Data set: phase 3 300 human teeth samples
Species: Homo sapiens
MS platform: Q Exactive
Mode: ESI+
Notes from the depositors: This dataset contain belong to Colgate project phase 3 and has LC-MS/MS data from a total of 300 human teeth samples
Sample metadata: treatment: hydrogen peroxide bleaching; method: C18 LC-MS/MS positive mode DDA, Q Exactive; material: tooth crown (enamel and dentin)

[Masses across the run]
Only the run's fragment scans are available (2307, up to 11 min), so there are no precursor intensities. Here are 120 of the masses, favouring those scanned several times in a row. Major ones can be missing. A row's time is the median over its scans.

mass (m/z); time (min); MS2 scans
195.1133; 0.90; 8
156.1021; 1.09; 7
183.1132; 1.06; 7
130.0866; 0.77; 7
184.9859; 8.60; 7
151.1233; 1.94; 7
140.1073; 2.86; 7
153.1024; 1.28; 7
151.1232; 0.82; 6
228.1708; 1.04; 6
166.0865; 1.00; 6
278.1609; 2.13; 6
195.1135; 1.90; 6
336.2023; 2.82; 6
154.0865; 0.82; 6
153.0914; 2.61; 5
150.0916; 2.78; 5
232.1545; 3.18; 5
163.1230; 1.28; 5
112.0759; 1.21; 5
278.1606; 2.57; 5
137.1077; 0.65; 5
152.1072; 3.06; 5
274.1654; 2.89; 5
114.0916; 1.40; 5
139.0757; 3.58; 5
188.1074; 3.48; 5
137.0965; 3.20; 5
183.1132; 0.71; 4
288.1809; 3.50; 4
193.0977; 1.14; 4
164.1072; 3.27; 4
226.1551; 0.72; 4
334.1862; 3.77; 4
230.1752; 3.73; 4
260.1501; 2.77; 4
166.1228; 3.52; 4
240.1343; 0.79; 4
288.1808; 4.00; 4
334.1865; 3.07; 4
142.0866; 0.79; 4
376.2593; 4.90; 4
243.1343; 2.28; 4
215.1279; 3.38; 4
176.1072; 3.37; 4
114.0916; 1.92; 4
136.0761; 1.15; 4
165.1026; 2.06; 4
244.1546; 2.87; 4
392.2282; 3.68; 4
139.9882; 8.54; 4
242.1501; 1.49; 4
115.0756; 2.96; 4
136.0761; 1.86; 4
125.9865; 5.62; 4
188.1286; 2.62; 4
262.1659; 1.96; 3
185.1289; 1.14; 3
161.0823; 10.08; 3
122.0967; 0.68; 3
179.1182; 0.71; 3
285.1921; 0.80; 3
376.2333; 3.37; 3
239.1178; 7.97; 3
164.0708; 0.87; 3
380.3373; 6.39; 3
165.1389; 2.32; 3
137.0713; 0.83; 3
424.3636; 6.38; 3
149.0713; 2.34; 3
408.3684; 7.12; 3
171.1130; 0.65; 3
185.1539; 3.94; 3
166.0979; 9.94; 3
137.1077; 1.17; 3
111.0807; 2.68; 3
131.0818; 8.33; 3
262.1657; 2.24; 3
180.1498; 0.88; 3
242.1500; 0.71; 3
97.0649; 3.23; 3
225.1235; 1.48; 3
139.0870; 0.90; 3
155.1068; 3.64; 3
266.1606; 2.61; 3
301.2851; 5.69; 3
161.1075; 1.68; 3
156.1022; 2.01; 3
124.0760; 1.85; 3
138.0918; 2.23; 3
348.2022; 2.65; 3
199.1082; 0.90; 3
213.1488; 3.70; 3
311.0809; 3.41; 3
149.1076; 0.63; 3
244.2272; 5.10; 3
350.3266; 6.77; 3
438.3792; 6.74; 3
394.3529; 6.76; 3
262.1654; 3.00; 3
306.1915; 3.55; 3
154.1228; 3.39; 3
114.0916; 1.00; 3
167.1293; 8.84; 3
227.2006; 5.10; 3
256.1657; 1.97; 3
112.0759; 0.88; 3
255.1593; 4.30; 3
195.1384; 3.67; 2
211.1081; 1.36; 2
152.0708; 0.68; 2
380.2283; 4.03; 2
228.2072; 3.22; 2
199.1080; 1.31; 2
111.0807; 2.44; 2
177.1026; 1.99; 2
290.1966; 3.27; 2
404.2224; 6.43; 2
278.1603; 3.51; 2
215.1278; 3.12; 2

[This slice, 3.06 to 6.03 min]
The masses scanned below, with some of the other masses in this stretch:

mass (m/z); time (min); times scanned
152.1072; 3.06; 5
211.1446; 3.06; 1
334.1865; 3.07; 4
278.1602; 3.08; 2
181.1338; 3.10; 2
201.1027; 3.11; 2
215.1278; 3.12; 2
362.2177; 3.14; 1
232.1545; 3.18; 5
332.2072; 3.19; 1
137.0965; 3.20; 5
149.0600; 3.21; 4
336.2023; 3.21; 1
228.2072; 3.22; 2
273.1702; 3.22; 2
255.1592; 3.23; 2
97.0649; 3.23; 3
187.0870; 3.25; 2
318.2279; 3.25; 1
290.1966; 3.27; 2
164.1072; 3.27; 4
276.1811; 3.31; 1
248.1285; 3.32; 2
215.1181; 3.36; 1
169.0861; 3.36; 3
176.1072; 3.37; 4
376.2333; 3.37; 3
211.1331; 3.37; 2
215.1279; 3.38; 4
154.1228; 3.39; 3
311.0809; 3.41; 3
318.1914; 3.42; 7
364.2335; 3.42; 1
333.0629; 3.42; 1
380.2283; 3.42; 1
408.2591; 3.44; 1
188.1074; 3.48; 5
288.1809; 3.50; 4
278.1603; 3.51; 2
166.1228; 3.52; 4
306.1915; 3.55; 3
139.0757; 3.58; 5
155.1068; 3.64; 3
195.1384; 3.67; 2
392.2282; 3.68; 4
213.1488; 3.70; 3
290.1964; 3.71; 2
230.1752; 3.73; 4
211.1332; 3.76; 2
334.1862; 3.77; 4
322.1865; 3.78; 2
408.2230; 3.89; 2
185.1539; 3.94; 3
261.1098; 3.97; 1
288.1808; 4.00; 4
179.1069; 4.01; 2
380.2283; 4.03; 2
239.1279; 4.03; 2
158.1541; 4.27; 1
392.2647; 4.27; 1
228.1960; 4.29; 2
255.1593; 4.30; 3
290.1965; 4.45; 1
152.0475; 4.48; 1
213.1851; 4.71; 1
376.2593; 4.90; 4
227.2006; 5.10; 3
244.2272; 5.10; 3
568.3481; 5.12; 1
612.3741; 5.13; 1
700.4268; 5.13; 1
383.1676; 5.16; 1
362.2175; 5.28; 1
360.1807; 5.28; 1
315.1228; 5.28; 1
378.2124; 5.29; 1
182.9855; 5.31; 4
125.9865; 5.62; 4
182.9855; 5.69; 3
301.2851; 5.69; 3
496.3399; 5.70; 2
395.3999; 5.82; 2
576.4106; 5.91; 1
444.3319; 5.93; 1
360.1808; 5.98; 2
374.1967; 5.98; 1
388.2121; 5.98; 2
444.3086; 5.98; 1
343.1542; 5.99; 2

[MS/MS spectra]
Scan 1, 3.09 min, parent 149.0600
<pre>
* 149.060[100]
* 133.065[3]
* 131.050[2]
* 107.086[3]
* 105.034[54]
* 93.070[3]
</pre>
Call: Ion formula C9H9O2+; adduct and structure open. Confidence 1.00.
Fragment ions: 149.060 C9H9O2+ precursor; 131.050 C9H7O+ (loss of H2O); 105.034 C7H5O+ (loss of C2H4O); 93.070 C7H9+ (loss of C2O2)

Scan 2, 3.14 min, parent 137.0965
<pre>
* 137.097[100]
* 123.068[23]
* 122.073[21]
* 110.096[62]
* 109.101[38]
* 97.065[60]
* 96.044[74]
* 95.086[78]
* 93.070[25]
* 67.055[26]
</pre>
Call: Ion formula C9H13O+; adduct and structure open. Confidence 0.94.
Fragment ions: 137.097 C9H13O+ precursor; 122.073 C8H10O+•; 109.101 C8H13+ (loss of CO); 97.065 C6H9O+ (loss of C3H4); 95.086 C7H11+ (loss of C2H2O); 93.070 C7H9+ (loss of C2H4O); 67.055 C5H7+ (loss of C4H6O)

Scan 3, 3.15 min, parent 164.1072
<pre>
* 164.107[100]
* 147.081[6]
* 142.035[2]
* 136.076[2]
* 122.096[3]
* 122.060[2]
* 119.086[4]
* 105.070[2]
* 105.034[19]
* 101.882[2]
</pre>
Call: Likely formula C10H13NO ([M+H]+, ion C10H14NO+). Confidence 0.84.
Fragment ions: 164.107 C10H14NO+ precursor; 147.081 C10H11O+ (loss of NH3); 136.076 C8H10NO+ (loss of C2H4); 122.096 C8H12N+ (loss of C2H2O); 122.060 C7H8NO+ (loss of C3H6); 119.086 C9H11+ (loss of CH3NO); 105.070 C8H9+ (loss of C2H5NO); 105.034 C7H5O+ (loss of C3H9N)

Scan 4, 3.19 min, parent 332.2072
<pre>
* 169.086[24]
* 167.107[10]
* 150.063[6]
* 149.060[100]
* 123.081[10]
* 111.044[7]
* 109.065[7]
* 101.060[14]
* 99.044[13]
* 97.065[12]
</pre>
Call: Likely formula C16H26O6 ([M+NH4]+, ion C16H30NO6+). A better scan would help confirm this. Confidence 0.82.
Fragment ions: 169.086 C9H13O3+ (loss of C7H17NO3); 167.107 C10H15O2+ (loss of C6H15NO4); 149.060 C9H9O2+; 123.081 C8H11O+; 111.044 C6H7O2+; 109.065 C7H9O+; 101.060 C5H9O2+; 99.044 C5H7O2+; 97.065 C6H9O+

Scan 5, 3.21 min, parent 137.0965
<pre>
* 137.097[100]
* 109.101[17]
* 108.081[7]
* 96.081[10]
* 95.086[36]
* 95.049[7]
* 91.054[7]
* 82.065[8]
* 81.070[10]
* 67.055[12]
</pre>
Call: Ion formula C9H13O+; adduct and structure open. Confidence 1.00.
Fragment ions: 137.097 C9H13O+ precursor; 109.101 C8H13+ (loss of CO); 95.086 C7H11+ (loss of C2H2O); 95.049 C6H7O+ (loss of C3H6); 91.054 C7H7+ (loss of C2H6O); 81.070 C6H9+ (loss of C3H4O); 67.055 C5H7+ (loss of C4H6O)
Candidates for C9H12O [M+H]+, with the chance of each: 4-Ethyl-2-methylphenol, CCc1ccc(O)c(C)c1, p=0.05; 2-Ethyl-6-methylphenol, CCc1cccc(C)c1O, p=0.04; Cc1ccc(C(C)O)cc1, p=0.04; 2-Ethyl-4-methylphenol, CCc1cc(C)ccc1O, p=0.03; other, p=0.84

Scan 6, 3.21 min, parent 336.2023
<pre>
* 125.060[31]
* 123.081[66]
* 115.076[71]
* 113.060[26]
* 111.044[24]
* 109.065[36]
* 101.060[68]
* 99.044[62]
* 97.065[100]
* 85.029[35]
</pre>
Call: Ion formula C15H30NO7+; adduct and structure open. Confidence 0.98.
Fragment ions: 125.060 C7H9O2+; 123.081 C8H11O+; 115.076 C6H11O2+; 113.060 C6H9O2+; 111.044 C6H7O2+; 109.065 C7H9O+; 101.060 C5H9O2+; 99.044 C5H7O2+; 97.065 C6H9O+; 85.029 C4H5O2+

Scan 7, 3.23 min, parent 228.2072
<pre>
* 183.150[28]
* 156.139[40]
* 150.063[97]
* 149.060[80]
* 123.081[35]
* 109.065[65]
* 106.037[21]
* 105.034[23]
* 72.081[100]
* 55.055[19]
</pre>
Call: Tentative composition C12H26N3O+. A better scan would help confirm this. Confidence 0.90.
Fragment ions: 183.150 C10H19N2O+ (loss of C2H7N); 156.139 C9H18NO+ (loss of C3H8N2); 123.081 C8H11O+; 109.065 C7H9O+; 105.034 C7H5O+; 72.081 C4H10N+ (loss of C8H16N2O); 55.055 C4H7+ (loss of C8H19N3O)

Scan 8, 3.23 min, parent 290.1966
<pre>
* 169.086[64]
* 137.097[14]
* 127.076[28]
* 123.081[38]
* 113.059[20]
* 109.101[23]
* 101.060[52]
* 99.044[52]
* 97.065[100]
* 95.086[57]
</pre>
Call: Likely formula C14H24O5 ([M+NH4]+, ion C14H28NO5+). Confidence 0.88.
Fragment ions: 137.097 C9H13O+; 127.076 C7H11O2+ (loss of C7H17NO3); 123.081 C8H11O+; 113.059 C6H9O2+ (loss of C8H19NO3); 109.101 C8H13+ (loss of C6H15NO5); 101.060 C5H9O2+ (loss of C9H19NO3); 99.044 C5H7O2+ (loss of C9H21NO3); 97.065 C6H9O+ (loss of C8H19NO4); 95.086 C7H11+ (loss of C7H17NO5)

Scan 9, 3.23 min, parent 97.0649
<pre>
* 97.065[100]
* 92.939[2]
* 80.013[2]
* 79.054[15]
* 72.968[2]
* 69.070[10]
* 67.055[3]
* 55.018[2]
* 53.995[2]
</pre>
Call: Ion formula C6H9O+; adduct and structure open. Confidence 1.00.
Fragment ions: 97.065 C6H9O+ precursor; 79.054 C6H7+ (loss of H2O); 69.070 C5H9+ (loss of CO); 67.055 C5H7+ (loss of CH2O); 55.018 C3H3O+ (loss of C3H6)

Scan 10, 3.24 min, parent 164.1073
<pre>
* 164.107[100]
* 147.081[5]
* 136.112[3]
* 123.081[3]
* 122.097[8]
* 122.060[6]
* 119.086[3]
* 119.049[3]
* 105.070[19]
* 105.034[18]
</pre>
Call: Ion formula C10H14NO+; adduct and structure open. Confidence 1.00.
Fragment ions: 164.107 C10H14NO+ precursor; 147.081 C10H11O+ (loss of NH3); 136.112 C9H14N+ (loss of CO); 123.081 C8H11O+ (loss of C2H3N); 122.097 C8H12N+ (loss of C2H2O); 122.060 C7H8NO+ (loss of C3H6); 119.086 C9H11+ (loss of CH3NO); 119.049 C8H7O+ (loss of C2H7N); 105.070 C8H9+ (loss of C2H5NO); 105.034 C7H5O+ (loss of C3H9N)

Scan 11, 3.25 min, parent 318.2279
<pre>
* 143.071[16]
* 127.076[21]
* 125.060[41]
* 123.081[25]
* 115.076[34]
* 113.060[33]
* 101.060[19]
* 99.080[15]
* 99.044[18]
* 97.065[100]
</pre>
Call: Likely formula C16H28O5 ([M+NH4]+, ion C16H32NO5+). Confidence 0.88.
Fragment ions: 143.071 C7H11O3+ (loss of C9H21NO2); 127.076 C7H11O2+ (loss of C9H21NO3); 125.060 C7H9O2+; 123.081 C8H11O+; 115.076 C6H11O2+; 113.060 C6H9O2+; 101.060 C5H9O2+; 99.080 C6H11O+; 99.044 C5H7O2+; 97.065 C6H9O+

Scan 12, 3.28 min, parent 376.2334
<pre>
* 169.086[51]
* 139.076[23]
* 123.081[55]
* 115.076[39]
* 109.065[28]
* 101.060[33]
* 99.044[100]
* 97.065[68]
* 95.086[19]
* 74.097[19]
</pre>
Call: Likely formula C18H30O7 ([M+NH4]+, ion C18H34NO7+). Confidence 0.94.
Fragment ions: 169.086 C9H13O3+; 139.076 C8H11O2+; 123.081 C8H11O+; 115.076 C6H11O2+; 109.065 C7H9O+; 101.060 C5H9O2+; 99.044 C5H7O2+; 97.065 C6H9O+; 95.086 C7H11+

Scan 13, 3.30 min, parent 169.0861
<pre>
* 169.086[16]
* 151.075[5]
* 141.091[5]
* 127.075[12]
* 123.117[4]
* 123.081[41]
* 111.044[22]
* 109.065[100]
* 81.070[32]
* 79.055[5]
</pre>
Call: Ion formula C9H13O3+; adduct and structure open. Confidence 1.00.
Fragment ions: 169.086 C9H13O3+ precursor; 151.075 C9H11O2+ (loss of H2O); 141.091 C8H13O2+ (loss of CO); 127.075 C7H11O2+ (loss of C2H2O); 123.081 C8H11O+ (loss of CH2O2); 111.044 C6H7O2+ (loss of C3H6O); 109.065 C7H9O+ (loss of C2H4O2); 81.070 C6H9+ (loss of C3H4O3); 79.055 C6H7+ (loss of C3H6O3)

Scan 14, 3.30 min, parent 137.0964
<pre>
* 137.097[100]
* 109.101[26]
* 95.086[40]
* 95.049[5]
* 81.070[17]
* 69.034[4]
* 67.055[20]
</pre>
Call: Ion formula C9H13O+; adduct and structure open. Confidence 1.00.
Fragment ions: 137.097 C9H13O+ precursor; 109.101 C8H13+ (loss of CO); 95.086 C7H11+ (loss of C2H2O); 95.049 C6H7O+ (loss of C3H6); 81.070 C6H9+ (loss of C3H4O); 69.034 C4H5O+ (loss of C5H8); 67.055 C5H7+ (loss of C4H6O)

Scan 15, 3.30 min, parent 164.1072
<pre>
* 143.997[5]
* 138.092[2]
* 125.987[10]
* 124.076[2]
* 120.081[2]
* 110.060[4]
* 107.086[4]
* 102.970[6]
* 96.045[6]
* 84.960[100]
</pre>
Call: Ion formula C10H14NO+; adduct and structure open. A better scan would help confirm this. Much of the strong signal is not assigned to this ion.

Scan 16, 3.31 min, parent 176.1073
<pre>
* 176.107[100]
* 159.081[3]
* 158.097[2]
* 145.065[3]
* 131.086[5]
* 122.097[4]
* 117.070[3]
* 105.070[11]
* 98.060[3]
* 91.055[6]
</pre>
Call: Ion formula C11H14NO+; adduct and structure open. Confidence 1.00.
Fragment ions: 176.107 C11H14NO+ precursor; 159.081 C11H11O+ (loss of NH3); 158.097 C11H12N+ (loss of H2O); 145.065 C10H9O+ (loss of CH5N); 131.086 C10H11+ (loss of CH3NO); 122.097 C8H12N+ (loss of C3H2O); 117.070 C9H9+ (loss of C2H5NO); 105.070 C8H9+ (loss of C3H5NO); 98.060 C5H8NO+ (loss of C6H6); 91.055 C7H7+ (loss of C4H7NO)

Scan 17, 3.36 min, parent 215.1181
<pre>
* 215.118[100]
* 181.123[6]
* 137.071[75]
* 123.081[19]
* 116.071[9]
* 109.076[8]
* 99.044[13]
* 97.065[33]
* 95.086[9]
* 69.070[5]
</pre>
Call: Tentatively Butrepyrazinone, Cc1nc(Cc2ccccc2)c(=O)[nH]c1C or a related isomer (C13H14N2O, [M+H]+). Confidence 0.51.
Fragment ions: 215.118 C13H15N2O+ precursor; 137.071 C7H9N2O+ (loss of C6H6); 123.081 C8H11O+ (loss of C5H4N2); 109.076 C6H9N2+ (loss of C7H6O); 97.065 C6H9O+ (loss of C7H6N2); 95.086 C7H11+ (loss of C6H4N2O); 69.070 C5H9+ (loss of C8H6N2O)
Candidates for C13H14N2O [M+H]+, with the chance of each: Butrepyrazinone, Cc1nc(Cc2ccccc2)c(=O)[nH]c1C, p=0.39; 5-benzyl-4,6-dimethyl-1H-pyrimidin-2-one, Cc1nc(=O)[nH]c(C)c1Cc1ccccc1, p=0.04; other, p=0.57

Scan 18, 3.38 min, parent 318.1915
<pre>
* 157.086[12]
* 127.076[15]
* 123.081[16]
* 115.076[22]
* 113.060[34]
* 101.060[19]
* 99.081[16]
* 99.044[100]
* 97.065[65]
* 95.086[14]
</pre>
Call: Likely formula C15H24O6 ([M+NH4]+, ion C15H28NO6+). Confidence 0.87.
Fragment ions: 157.086 C8H13O3+ (loss of C7H15NO3); 127.076 C7H11O2+ (loss of C8H17NO4); 123.081 C8H11O+ (loss of C7H17NO5); 115.076 C6H11O2+; 113.060 C6H9O2+; 101.060 C5H9O2+; 99.081 C6H11O+; 99.044 C5H7O2+; 97.065 C6H9O+; 95.086 C7H11+
Candidates for C15H24O6 [M+NH4]+, with the chance of each: CC=COC1C(C2COC(C)(C)O2)OC2OC(C)(C)OC21, p=0.11; other, p=0.89

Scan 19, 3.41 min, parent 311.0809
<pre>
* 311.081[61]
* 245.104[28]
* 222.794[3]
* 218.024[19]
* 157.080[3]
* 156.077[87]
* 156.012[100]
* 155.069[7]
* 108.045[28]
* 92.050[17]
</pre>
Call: Level 2: Sulfadimethoxine | C12H14N4O4S | [M+H]+ | COc1cc(NS(=O)(=O)c2ccc(N)cc2)nc(OC)n1 Alternative with the same formula: Sulfadoxine (COc1ncnc(NS(=O)(=O)c2ccc(N)cc2)c1OC).
Fragment ions: 311.081 C12H15N4O4S+ precursor; 245.104 C12H13N4O2+ (loss of H2O2S); 218.024 C6H8N3O4S+ (loss of C6H7N); 156.077 C6H10N3O2+ (loss of C6H5NO2S); 156.012 C6H6NO2S+ (loss of C6H9N3O2); 108.045 C6H6NO+; 92.050 C6H6N+

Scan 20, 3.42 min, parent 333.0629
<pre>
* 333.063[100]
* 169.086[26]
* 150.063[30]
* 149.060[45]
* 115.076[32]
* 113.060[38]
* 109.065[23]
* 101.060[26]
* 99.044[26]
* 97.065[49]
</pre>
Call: Comes out with scan 19, and the two masses fit one molecule, C12H14N4O4S, as [M+H]+ there and [M+Na]+ here. [M+Na]+ of C12H14N4O4S; best candidate, uncertain: Sulfadimethoxine, COc1cc(NS(=O)(=O)c2ccc(N)cc2)nc(OC)n1. Confidence 0.60. Class: Benzene and substituted derivatives. Another ion of the same compound would help confirm this.
Fragment ions: 333.063 C12H14N4NaO4S+ precursor; 169.086 C9H13O3+ (loss of C3HN4NaOS); 150.063 C5H9N3NaO+ (loss of C7H5NO3S); 149.060 C9H9O2+ (loss of C3H5N4NaO2S); 115.076 C6H11O2+; 113.060 C6H9O2+; 109.065 C7H9O+; 101.060 C5H9O2+; 99.044 C5H7O2+; 97.065 C6H9O+

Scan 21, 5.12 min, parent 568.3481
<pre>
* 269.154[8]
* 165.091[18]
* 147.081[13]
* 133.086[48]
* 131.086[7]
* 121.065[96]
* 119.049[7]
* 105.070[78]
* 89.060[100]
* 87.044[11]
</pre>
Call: Likely formula C30H46O9 ([M+NH4]+, ion C30H50NO9+). Confidence 0.88.
Fragment ions: 269.154 C18H21O2+; 165.091 C10H13O2+; 147.081 C10H11O+; 133.086 C6H13O3+; 131.086 C10H11+; 121.065 C8H9O+; 119.049 C8H7O+; 105.070 C8H9+; 89.060 C4H9O2+; 87.044 C4H7O2+
Candidates for C30H46O9 [M+NH4]+, with the chance of each: CC(c1ccccc1)c1ccc(OCCOCCOCCOCCOCCOCCOCCOCCO)cc1 (in silico), p=0.10; other, p=0.90

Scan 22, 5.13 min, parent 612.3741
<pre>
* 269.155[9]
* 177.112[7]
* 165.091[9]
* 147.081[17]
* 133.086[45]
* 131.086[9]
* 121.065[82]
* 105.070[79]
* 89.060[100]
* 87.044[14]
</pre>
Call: Likely formula C32H50O10 ([M+NH4]+, ion C32H54NO10+). Confidence 0.89.
Fragment ions: 269.155 C18H21O2+; 177.112 C8H17O4+; 165.091 C10H13O2+; 147.081 C10H11O+; 133.086 C6H13O3+; 131.086 C10H11+; 121.065 C8H9O+; 105.070 C8H9+; 89.060 C4H9O2+; 87.044 C4H7O2+
Candidates for C32H50O10 [M+NH4]+, with the chance of each: CC(c1ccccc1)c1ccc(OCCOCCOCCOCCOCCOCCOCCOCCOCCO)cc1 (in silico), p=0.09; OCCOCCOCCOCCOCCOCCOCCOCCOCCOc1ccccc1CCc1ccccc1 (in silico), p=0.03; other, p=0.88

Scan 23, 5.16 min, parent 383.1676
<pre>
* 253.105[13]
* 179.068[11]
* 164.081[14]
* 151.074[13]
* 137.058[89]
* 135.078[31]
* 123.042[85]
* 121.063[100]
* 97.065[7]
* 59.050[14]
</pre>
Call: Likely formula C17H28O8 ([M+Na]+, ion C17H28NaO8+). A better scan would help confirm this. Confidence 0.82.
Fragment ions: 253.105 C11H18NaO5+ (loss of C6H10O3); 179.068 C8H12NaO3+; 151.074 C7H12NaO2+; 137.058 C6H10NaO2+; 135.078 C7H12NaO+; 123.042 C5H8NaO2+; 121.063 C6H10NaO+; 97.065 C6H9O+; 59.050 C3H7O+

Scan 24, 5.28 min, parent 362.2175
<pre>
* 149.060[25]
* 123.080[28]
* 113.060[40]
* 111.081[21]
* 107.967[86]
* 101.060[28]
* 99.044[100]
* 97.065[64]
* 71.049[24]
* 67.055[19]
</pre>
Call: Tentative composition C17H32NO7+. Confidence 0.67.
Fragment ions: 149.060 C9H9O2+; 123.080 C8H11O+; 113.060 C6H9O2+; 111.081 C7H11O+; 101.060 C5H9O2+; 99.044 C5H7O2+; 97.065 C6H9O+; 71.049 C4H7O+; 67.055 C5H7+

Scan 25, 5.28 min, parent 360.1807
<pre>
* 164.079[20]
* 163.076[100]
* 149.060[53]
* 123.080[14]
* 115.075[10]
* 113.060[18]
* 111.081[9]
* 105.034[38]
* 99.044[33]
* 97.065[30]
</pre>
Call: [M+NH4]+ of C20H22O5; probably Di(propylene glycol) dibenzoate, CC(COCC(C)OC(=O)c1ccccc1)OC(=O)c1ccccc1 or a near isomer. Confidence 0.74.
Fragment ions: 163.076 C10H11O2+ (loss of C10H15NO3); 149.060 C9H9O2+; 123.080 C8H11O+; 115.075 C6H11O2+; 113.060 C6H9O2+; 111.081 C7H11O+; 105.034 C7H5O+; 99.044 C5H7O2+; 97.065 C6H9O+
Candidates for C20H22O5 [M+NH4]+, with the chance of each: Di(propylene glycol) dibenzoate, CC(COCC(C)OC(=O)c1ccccc1)OC(=O)c1ccccc1, p=0.29; 2-(2-benzoyloxypropoxy)propyl benzoate, CC(COC(=O)c1ccccc1)OCC(C)OC(=O)c1ccccc1, p=0.11; 2-(1-benzoyloxypropan-2-yloxy)propyl benzoate, CC(COC(=O)c1ccccc1)OC(C)COC(=O)c1ccccc1, p=0.04; 3-(3-benzoyloxypropoxy)propyl benzoate, O=C(OCCCOCCCOC(=O)c1ccccc1)c1ccccc1, p=0.04; other, p=0.52

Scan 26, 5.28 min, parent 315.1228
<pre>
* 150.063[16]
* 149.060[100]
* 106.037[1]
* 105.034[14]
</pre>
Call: Likely Diethylene glycol dibenzoate, O=C(OCCOCCOC(=O)c1ccccc1)c1ccccc1 (C18H18O5, [M+H]+). Confidence 0.84.
Fragment ions: 149.060 C9H9O2+ (*CCOC(=O)c1ccccc1); 105.034 C7H5O+ benzoyl
Candidates for C18H18O5 [M+H]+, with the chance of each: Diethylene glycol dibenzoate, O=C(OCCOCCOC(=O)c1ccccc1)c1ccccc1, p=0.84; other, p=0.16

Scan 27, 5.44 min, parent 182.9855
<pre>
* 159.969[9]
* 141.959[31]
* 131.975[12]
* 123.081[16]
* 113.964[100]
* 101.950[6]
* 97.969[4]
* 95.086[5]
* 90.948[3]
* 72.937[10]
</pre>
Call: Likely inorganic or metal-containing ion. Confidence 0.80.

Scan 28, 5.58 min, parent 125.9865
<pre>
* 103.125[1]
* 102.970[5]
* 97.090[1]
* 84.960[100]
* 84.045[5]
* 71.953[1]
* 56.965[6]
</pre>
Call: Probably not a sample metabolite as such: calcium adduct ion, CaC3H4NO2+. Confidence 0.65.

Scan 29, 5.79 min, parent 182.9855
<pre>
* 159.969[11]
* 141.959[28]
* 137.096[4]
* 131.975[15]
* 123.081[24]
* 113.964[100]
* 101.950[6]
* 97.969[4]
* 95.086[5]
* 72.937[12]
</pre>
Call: Likely inorganic or metal-containing ion. Confidence 0.80.

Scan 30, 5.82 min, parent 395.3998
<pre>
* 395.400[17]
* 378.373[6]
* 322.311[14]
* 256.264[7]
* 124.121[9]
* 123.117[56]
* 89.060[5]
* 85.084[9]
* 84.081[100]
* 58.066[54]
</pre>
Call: [M+H]+ of C25H50N2O; probably N-(2,2,6,6-tetramethylpiperidin-4-yl)hexadecanamide, CCCCCCCCCCCCCCCC(=O)NC1CC(C)(C)NC(C)(C)C1 or a near isomer. Confidence 0.70.
Fragment ions: 395.400 C25H51N2O+ precursor; 378.373 C25H48NO+ (loss of NH3); 322.311 C21H40NO+ (loss of C4H11N); 256.264 C16H34NO+ (loss of C9H17N); 123.117 C9H15+; 84.081 C5H10N+; 58.066 C3H8N+

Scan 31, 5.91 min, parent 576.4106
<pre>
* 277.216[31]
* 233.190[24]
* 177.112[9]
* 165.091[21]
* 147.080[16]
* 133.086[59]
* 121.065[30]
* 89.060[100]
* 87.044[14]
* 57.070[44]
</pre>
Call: [M+NH4]+ of C30H54O9; best candidate, uncertain: Anapoe-X-114, CC(C)(C)CC(C)(C)c1ccc(OCCOCCOCCOCCOCCOCCOCCOCCO)cc1. Confidence 0.52.
Fragment ions: 277.216 C18H29O2+; 233.190 C16H25O+; 177.112 C8H17O4+; 165.091 C10H13O2+; 147.080 C10H11O+; 133.086 C6H13O3+; 121.065 C8H9O+; 89.060 C4H9O2+; 87.044 C4H7O2+; 57.070 C4H9+
Candidates for C30H54O9 [M+NH4]+, with the chance of each: Anapoe-X-114, CC(C)(C)CC(C)(C)c1ccc(OCCOCCOCCOCCOCCOCCOCCOCCO)cc1, p=0.52; CCCCCCCCc1ccc(OCCOCCOCCOCCOCCOCCOCCOCCO)cc1, p=0.11; other, p=0.37

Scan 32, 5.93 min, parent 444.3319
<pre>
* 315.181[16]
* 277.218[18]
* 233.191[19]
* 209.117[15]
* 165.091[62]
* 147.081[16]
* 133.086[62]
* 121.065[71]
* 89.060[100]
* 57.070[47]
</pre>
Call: Likely CC(C)(C)CC(C)(C)c1ccc(OCCOCCOCCOCCOCCO)cc1 (C24H42O6, [M+NH4]+). Confidence 0.75. Class: Benzene and substituted derivatives.
Fragment ions: 315.181 C16H27O6+ (*c1ccc(OCCOCCOCCOCCOCCO)cc1); 233.191 C16H25O+ (*CCOc1ccc(C(C)(C)CC(C)(C)C)cc1); 209.117 C12H17O3+; 165.091 C10H13O2+; 147.081 C10H11O+; 121.065 C8H9O+; 57.070 C4H9+ (*C(C)(C)C)
Candidates for C24H42O6 [M+NH4]+, with the chance of each: CC(C)(C)CC(C)(C)c1ccc(OCCOCCOCCOCCOCCO)cc1, p=0.75; other, p=0.25

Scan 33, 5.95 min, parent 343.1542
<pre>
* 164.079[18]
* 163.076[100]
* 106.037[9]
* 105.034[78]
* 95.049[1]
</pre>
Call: [M+H]+ of C20H22O5; best candidate, uncertain: Di(propylene glycol) dibenzoate, CC(COCC(C)OC(=O)c1ccccc1)OC(=O)c1ccccc1. Confidence 0.61.
Fragment ions: 163.076 C10H11O2+ (loss of C10H12O3); 105.034 C7H5O+
Candidates for C20H22O5 [M+H]+, with the chance of each: Di(propylene glycol) dibenzoate, CC(COCC(C)OC(=O)c1ccccc1)OC(=O)c1ccccc1, p=0.61; 2-(2-benzoyloxypropoxy)propyl benzoate, CC(COC(=O)c1ccccc1)OCC(C)OC(=O)c1ccccc1, p=0.11; 3-(3-benzoyloxypropoxy)propyl benzoate, O=C(OCCCOCCCOC(=O)c1ccccc1)c1ccccc1, p=0.10; 2-(1-benzoyloxypropan-2-yloxy)propyl benzoate, CC(COC(=O)c1ccccc1)OC(C)COC(=O)c1ccccc1, p=0.09; other, p=0.09

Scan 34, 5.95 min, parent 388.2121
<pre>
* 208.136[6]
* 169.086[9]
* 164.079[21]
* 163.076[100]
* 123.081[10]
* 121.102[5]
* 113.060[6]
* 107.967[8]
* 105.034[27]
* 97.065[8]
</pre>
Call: Tentative composition C22H30NO5+. Confidence 0.90.
Fragment ions: 169.086 C9H13O3+; 163.076 C10H11O2+; 123.081 C8H11O+; 121.102 C9H13+; 113.060 C6H9O2+; 105.034 C7H5O+; 97.065 C6H9O+

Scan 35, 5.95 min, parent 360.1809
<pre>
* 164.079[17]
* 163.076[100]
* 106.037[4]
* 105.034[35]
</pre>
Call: Appears at about the same time as scan 33, and together they fit one molecule, C20H22O5, as [M+H]+ there and [M+NH4]+ here. [M+NH4]+ of C20H22O5; best candidate, uncertain: Di(propylene glycol) dibenzoate, CC(COCC(C)OC(=O)c1ccccc1)OC(=O)c1ccccc1. Confidence 0.63.
Fragment ions: 163.076 C10H11O2+ (loss of C10H15NO3); 105.034 C7H5O+
Candidates for C20H22O5 [M+NH4]+, with the chance of each: Di(propylene glycol) dibenzoate, CC(COCC(C)OC(=O)c1ccccc1)OC(=O)c1ccccc1, p=0.63; 2-(2-benzoyloxypropoxy)propyl benzoate, CC(COC(=O)c1ccccc1)OCC(C)OC(=O)c1ccccc1, p=0.14; 2-(1-benzoyloxypropan-2-yloxy)propyl benzoate, CC(COC(=O)c1ccccc1)OC(C)COC(=O)c1ccccc1, p=0.06; 3-(3-benzoyloxypropoxy)propyl benzoate, O=C(OCCCOCCCOC(=O)c1ccccc1)c1ccccc1, p=0.04; other, p=0.13

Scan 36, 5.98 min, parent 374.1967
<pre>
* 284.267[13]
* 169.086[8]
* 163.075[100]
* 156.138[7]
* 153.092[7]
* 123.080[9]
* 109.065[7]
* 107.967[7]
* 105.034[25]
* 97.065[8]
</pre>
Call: Likely formula C21H24O5 ([M+NH4]+, ion C21H28NO5+). Confidence 0.83.
Fragment ions: 169.086 C9H13O3+; 163.075 C10H11O2+; 156.138 C9H18NO+; 153.092 C9H13O2+; 123.080 C8H11O+; 109.065 C7H9O+; 105.034 C7H5O+; 97.065 C6H9O+
Candidates for C21H24O5 [M+NH4]+, with the chance of each: CC(COC(C)C(C)OC(=O)c1ccccc1)OC(=O)c1ccccc1 (in silico), p=0.13; other, p=0.87

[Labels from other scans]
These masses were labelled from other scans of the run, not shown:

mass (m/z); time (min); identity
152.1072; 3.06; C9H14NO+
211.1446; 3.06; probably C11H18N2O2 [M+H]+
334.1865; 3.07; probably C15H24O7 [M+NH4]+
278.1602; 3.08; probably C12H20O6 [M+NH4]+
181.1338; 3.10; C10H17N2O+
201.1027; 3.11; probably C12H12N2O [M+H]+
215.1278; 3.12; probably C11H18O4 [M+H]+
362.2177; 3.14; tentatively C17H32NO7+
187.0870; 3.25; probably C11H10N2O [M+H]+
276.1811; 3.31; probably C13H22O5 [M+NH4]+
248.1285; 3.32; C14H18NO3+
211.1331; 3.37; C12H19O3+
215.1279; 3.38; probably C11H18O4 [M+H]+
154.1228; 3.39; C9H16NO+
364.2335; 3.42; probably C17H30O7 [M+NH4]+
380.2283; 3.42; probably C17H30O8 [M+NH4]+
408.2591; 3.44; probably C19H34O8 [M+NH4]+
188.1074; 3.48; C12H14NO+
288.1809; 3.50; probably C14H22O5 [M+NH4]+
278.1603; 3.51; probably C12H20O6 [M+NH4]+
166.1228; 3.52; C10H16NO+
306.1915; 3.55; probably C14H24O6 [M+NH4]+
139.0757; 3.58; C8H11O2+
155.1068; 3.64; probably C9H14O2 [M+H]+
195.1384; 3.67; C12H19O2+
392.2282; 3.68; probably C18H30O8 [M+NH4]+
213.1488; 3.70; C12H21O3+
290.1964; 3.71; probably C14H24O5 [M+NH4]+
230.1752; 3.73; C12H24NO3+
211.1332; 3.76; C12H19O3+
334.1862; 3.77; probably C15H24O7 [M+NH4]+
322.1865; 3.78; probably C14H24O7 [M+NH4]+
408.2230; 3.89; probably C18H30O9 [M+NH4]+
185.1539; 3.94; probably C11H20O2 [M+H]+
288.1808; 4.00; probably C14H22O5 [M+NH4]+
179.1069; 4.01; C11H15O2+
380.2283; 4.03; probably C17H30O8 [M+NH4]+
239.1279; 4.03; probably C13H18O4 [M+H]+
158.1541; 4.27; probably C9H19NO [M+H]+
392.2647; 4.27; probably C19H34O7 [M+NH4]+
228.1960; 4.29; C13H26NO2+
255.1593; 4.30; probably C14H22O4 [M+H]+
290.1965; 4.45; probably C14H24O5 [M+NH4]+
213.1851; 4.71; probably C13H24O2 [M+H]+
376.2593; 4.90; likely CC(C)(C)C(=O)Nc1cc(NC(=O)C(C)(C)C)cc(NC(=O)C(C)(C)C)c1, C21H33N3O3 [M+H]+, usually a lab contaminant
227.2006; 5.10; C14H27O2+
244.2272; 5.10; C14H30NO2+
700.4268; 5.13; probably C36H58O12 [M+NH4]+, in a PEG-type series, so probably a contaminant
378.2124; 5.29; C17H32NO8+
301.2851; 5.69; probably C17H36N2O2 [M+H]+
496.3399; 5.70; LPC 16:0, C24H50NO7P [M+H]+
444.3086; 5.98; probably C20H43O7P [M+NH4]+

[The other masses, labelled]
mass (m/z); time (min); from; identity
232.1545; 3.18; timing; probably [M+NH4]+ of the molecule that gives 215.1278 (C11H18O4)
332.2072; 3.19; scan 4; probably C16H26O6 [M+NH4]+
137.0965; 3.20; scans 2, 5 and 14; C9H13O+
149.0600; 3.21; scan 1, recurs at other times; C9H9O2+ (perhaps background, or a peak's tail)
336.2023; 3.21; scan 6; C15H30NO7+
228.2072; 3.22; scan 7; tentatively C12H26N3O+
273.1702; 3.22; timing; probably [M+H]+ of the molecule that gives 290.1966 (C14H24O5)
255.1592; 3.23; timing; probably [M+H-H2O]+ of the molecule that gives 290.1966 (C14H24O5)
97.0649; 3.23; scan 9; C6H9O+
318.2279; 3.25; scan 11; probably C16H28O5 [M+NH4]+
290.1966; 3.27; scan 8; probably C14H24O5 [M+NH4]+
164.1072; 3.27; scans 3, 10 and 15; probably C10H13NO [M+H]+
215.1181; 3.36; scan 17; tentatively Butrepyrazinone or an isomer, C13H14N2O [M+H]+
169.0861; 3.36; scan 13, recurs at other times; C9H13O3+ (perhaps background, or a peak's tail)
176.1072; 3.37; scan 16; C11H14NO+
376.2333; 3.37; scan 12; probably C18H30O7 [M+NH4]+
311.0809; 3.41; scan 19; putatively Sulfadimethoxine or an isomer, C12H14N4O4S [M+H]+, often an added standard
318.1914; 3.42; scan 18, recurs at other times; probably C15H24O6 [M+NH4]+ (perhaps background, or a peak's tail)
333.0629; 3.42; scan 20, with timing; probably [M+Na]+ of the molecule that gives 311.0809 (putatively Sulfadimethoxine or an isomer), often an added standard
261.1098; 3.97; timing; probably [M+Na]+ of the molecule that gives 239.1279 (C13H18O4)
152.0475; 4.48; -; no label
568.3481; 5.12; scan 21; probably C30H46O9 [M+NH4]+, in a PEG-type series, so probably a contaminant
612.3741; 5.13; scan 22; probably C32H50O10 [M+NH4]+, in a PEG-type series, so probably a contaminant
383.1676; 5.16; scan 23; probably C17H28O8 [M+Na]+
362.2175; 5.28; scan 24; tentatively C17H32NO7+
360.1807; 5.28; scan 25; likely Di(propylene glycol) dibenzoate or an isomer, C20H22O5 [M+NH4]+, usually a lab contaminant
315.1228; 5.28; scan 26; likely Diethylene glycol dibenzoate, C18H18O5 [M+H]+, usually a lab contaminant
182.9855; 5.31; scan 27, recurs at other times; probably an inorganic or metal-containing ion (perhaps background, or a peak's tail)
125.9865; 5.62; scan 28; probably a calcium adduct ion
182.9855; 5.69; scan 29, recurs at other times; probably an inorganic or metal-containing ion (perhaps background, or a peak's tail)
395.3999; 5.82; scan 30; likely N-(2,2,6,6-tetramethylpiperidin-4-yl)hexadecanamide or an isomer, C25H50N2O [M+H]+, usually a lab contaminant
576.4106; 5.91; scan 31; tentatively Anapoe-X-114, C30H54O9 [M+NH4]+, usually a lab contaminant
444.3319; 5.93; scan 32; likely CC(C)(C)CC(C)(C)c1ccc(OCCOCCOCCOCCOCCO)cc1, C24H42O6 [M+NH4]+, usually a lab contaminant
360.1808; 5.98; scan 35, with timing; probably [M+NH4]+ of the molecule that gives 343.1542 (tentatively Di(propylene glycol) dibenzoate), usually a lab contaminant
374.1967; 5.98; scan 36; probably C21H24O5 [M+NH4]+
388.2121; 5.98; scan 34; tentatively C22H30NO5+
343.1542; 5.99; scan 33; tentatively Di(propylene glycol) dibenzoate, C20H22O5 [M+H]+, usually a lab contaminant

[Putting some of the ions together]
- At 3.12 min, 2 masses probably come from one molecule, C11H18O4: 215.1278 [M+H]+ and 232.1545 [M+NH4]+.
- At 3.27 min, 3 masses probably come from one molecule, C14H24O5: 290.1966 [M+NH4]+, 273.1702 [M+H]+ and 255.1592 [M+H-H2O]+.
- At 3.41 min, 2 masses probably come from one molecule, putatively Sulfadimethoxine or an isomer (C12H14N4O4S), often an added standard: 311.0809 [M+H]+ and 333.0629 [M+Na]+.
- At 4.03 min, 2 masses probably come from one molecule, C13H18O4: 239.1279 [M+H]+ and 261.1098 [M+Na]+.
- At 5.99 min, 2 masses probably come from one molecule, tentatively Di(propylene glycol) dibenzoate (C20H22O5), usually a lab contaminant: 343.1542 [M+H]+ and 360.1808 [M+NH4]+.